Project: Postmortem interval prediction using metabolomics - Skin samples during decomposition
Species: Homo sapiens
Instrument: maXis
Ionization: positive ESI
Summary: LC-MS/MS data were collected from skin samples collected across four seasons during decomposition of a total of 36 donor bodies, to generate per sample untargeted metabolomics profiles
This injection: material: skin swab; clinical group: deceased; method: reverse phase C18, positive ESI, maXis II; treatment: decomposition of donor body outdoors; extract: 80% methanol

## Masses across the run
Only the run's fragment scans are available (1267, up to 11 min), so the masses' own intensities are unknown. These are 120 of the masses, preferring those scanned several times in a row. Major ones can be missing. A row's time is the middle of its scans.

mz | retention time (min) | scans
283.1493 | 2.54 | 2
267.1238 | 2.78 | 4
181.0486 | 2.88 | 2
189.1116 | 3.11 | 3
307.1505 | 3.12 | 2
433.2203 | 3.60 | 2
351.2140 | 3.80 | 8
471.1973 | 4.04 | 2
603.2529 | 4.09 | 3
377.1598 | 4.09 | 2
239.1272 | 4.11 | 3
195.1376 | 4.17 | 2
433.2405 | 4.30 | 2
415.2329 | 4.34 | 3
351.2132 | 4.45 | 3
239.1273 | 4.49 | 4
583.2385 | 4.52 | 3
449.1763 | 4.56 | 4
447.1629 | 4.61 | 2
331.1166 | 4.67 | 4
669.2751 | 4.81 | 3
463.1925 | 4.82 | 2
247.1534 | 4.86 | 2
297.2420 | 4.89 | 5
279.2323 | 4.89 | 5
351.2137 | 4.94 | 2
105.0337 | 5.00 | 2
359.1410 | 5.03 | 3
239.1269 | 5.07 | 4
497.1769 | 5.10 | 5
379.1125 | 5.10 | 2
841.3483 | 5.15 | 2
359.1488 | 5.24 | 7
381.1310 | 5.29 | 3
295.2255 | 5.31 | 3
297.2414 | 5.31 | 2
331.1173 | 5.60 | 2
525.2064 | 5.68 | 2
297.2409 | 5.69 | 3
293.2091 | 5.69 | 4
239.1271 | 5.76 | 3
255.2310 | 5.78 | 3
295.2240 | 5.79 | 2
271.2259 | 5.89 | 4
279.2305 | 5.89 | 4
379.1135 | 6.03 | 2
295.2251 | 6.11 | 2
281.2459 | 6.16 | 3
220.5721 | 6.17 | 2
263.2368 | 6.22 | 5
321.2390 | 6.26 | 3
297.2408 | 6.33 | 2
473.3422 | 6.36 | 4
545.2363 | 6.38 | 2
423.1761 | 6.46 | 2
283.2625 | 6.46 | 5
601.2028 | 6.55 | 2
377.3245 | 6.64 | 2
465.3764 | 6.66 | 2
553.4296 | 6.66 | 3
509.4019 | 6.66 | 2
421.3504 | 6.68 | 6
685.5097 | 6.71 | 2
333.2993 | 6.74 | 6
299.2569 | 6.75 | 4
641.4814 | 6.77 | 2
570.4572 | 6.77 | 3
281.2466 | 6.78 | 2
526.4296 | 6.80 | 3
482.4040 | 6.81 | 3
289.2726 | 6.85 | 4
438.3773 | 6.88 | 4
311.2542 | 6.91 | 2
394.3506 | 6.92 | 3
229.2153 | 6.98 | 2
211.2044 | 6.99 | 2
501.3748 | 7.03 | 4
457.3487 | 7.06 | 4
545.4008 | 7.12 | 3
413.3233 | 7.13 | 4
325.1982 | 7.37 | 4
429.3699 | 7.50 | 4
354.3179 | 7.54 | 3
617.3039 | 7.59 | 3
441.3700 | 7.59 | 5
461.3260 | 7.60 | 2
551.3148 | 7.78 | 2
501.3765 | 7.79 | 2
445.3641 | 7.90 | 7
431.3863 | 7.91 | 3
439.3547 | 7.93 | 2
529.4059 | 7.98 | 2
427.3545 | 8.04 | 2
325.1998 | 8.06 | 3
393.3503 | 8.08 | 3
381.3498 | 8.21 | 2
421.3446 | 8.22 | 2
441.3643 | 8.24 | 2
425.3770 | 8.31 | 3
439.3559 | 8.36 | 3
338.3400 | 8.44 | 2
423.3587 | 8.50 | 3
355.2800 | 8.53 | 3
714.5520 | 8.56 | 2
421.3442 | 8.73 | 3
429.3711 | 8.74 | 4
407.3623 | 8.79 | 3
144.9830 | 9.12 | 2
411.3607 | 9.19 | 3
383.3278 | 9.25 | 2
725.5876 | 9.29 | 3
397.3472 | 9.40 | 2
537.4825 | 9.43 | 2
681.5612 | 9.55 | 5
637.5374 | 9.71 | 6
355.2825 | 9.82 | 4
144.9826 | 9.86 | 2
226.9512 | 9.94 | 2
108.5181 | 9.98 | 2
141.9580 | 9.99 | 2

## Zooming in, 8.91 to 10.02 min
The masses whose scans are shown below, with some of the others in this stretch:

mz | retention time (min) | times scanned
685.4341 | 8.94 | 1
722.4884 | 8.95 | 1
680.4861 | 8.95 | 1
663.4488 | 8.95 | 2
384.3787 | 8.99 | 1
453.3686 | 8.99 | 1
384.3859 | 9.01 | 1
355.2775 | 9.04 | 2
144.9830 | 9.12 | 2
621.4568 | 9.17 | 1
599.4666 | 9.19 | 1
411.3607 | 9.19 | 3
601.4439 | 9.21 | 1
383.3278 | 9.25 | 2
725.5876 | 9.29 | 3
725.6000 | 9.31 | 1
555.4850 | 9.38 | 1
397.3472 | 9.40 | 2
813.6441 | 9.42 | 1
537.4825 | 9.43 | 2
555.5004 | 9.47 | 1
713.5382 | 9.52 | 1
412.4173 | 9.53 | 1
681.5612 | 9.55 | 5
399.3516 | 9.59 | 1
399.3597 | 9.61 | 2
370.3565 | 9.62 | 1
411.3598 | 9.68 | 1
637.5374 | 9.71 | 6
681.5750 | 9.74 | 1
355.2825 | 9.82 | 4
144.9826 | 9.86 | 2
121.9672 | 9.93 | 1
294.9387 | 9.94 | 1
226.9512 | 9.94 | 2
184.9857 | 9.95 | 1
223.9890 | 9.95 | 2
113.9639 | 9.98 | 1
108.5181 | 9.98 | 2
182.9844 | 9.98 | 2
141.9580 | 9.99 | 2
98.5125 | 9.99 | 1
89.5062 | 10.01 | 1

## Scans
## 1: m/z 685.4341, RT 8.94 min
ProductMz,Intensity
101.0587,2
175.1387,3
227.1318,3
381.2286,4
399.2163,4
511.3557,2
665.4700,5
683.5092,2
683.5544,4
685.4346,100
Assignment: Composition C42H63NaO4P+; not identified further. Another ion of the same compound would help confirm this.

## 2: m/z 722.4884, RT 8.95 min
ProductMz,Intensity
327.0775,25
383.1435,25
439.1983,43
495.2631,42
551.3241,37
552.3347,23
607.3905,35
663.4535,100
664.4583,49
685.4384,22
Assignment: Tentative composition C44H69NO5P+. Estimated probability 0.58.
Peak formulas, by exact mass:
  663.4535 C42H64O4P+ (C2H5NO lost)
  607.3905 C38H56O4P+
  551.3241 C34H48O4P+
  495.2631 C30H40O4P+

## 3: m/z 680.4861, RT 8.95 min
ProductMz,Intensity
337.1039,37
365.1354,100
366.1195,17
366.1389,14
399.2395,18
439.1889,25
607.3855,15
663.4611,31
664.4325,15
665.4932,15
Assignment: Tentative composition C42H67NO4P+. This scan alone may not settle the call.

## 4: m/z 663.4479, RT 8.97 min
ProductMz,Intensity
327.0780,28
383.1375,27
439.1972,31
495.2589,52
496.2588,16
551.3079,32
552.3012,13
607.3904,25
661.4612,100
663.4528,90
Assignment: Tentative composition C42H64O4P+. This scan alone may not settle the call. Much of the strong signal is not assigned to this ion.

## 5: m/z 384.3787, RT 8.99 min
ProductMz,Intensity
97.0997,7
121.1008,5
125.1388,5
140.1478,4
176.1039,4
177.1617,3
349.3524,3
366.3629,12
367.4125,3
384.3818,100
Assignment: Tentative composition C24H50NO2+. This scan alone may not settle the call.

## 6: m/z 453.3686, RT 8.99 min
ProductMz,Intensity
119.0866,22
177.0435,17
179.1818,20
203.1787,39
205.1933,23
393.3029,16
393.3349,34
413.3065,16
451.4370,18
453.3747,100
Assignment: Tentative composition C31H49O2+. This scan alone may not settle the call.

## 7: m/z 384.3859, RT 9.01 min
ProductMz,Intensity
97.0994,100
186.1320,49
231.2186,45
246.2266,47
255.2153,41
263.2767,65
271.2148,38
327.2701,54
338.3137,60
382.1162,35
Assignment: Tentative composition C24H50NO2+. This scan alone may not settle the call.

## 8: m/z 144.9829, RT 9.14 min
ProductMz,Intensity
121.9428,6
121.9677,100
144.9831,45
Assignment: Tentative composition C5H2N2NaS+. This scan alone may not settle the call. Much of the strong signal is not assigned to this ion.

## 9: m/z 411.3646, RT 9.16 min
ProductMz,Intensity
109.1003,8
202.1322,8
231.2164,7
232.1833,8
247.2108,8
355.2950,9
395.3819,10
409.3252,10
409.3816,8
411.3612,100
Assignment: Tentative composition C29H47O+. This scan alone may not settle the call.

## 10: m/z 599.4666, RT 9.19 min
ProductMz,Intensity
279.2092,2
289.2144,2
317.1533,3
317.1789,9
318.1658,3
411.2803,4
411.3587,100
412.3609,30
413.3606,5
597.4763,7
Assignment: Tentative composition C38H63O5+. This scan alone may not settle the call. Estimated probability 0.72.
Possible structures for C38H62O5 [M+H]+ (probability):
  CCC(CCC(C)C1CCC2C3C(=O)C=C4CC(OC(=O)CCCCCCCC(=O)O)CCC4(C)C3CCC12C)C(C)C (in silico), p=0.10
  other, p=0.90
Peak formulas, by exact mass:
  413.3606 C25H49O4+
  411.3587 C29H47O+

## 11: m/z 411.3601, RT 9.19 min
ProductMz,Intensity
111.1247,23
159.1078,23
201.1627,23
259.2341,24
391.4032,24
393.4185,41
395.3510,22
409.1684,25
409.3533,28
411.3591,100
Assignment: Tentative composition C29H47O+. This scan alone may not settle the call. Much of the strong signal is not assigned to this ion.

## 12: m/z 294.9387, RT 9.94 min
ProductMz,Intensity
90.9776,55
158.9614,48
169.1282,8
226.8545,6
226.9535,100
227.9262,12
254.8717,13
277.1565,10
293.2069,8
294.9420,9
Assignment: Likely salt cluster ion. Estimated probability 0.97.

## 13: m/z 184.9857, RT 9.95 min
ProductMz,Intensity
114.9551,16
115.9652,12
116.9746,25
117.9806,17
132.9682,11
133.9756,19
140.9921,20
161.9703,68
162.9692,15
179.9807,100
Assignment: Likely inorganic or metal-containing ion. Estimated probability 0.80.

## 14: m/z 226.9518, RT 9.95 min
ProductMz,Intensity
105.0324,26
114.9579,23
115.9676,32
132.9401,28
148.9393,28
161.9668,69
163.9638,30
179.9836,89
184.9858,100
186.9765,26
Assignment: Likely salt cluster ion. This scan alone may not settle the call. Estimated probability 0.78.

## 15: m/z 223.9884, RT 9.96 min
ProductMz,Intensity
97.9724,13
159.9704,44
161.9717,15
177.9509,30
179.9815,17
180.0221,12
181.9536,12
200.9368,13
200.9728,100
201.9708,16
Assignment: Likely inorganic or metal-containing ion. This scan alone may not settle the call. Estimated probability 0.78.

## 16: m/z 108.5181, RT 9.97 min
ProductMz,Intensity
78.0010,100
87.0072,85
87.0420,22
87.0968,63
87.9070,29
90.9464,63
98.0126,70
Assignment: Likely inorganic or metal-containing ion. This scan alone may not settle the call. Estimated probability 0.76.

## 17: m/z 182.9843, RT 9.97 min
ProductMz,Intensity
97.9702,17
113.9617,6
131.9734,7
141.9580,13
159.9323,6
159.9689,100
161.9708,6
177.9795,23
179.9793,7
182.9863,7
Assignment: Likely inorganic or metal-containing ion. Estimated probability 0.80.

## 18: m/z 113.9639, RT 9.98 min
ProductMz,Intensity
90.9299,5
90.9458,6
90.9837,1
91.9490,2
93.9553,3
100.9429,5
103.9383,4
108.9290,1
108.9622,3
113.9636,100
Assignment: Probably not a sample metabolite as such: iron adduct ion, FeC2H4NO+. This scan alone may not settle the call. Estimated probability 0.94.

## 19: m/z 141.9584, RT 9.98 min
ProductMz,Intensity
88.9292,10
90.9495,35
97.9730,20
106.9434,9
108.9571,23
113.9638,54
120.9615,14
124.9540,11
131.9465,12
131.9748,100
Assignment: Likely inorganic or metal-containing ion. This scan alone may not settle the call. Estimated probability 0.78.

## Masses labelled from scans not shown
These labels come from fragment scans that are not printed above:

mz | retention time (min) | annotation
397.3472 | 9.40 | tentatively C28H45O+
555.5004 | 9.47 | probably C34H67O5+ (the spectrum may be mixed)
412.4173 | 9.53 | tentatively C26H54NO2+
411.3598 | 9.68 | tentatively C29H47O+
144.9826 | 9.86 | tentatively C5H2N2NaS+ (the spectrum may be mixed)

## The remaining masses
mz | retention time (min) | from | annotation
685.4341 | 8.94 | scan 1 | probably C42H63NaO4P+
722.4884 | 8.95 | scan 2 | tentatively C44H69NO5P+
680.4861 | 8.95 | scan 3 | tentatively C42H67NO4P+
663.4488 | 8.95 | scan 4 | tentatively C42H64O4P+ (the spectrum may be mixed)
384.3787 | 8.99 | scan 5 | tentatively C24H50NO2+
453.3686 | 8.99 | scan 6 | tentatively C31H49O2+
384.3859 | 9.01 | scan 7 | tentatively C24H50NO2+
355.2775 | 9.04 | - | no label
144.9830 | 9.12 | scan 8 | tentatively C5H2N2NaS+ (the spectrum may be mixed)
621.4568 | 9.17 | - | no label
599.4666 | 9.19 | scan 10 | tentatively C38H63O5+
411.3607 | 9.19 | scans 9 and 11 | tentatively C29H47O+
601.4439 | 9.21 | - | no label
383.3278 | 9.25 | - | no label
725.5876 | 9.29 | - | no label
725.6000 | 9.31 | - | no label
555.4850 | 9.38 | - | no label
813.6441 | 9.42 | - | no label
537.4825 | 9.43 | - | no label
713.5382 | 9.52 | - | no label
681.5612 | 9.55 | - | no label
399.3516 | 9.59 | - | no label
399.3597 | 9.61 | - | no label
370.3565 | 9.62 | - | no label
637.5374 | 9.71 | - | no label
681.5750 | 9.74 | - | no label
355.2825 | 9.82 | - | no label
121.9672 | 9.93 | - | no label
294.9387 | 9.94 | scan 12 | probably a salt cluster ion
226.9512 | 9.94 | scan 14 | probably a salt cluster ion
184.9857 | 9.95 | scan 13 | probably an inorganic or metal-containing ion
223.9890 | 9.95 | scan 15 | probably an inorganic or metal-containing ion
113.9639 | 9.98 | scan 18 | probably an iron adduct ion
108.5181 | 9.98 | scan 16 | probably an inorganic or metal-containing ion
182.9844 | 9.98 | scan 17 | probably an inorganic or metal-containing ion
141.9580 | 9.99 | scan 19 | probably an inorganic or metal-containing ion
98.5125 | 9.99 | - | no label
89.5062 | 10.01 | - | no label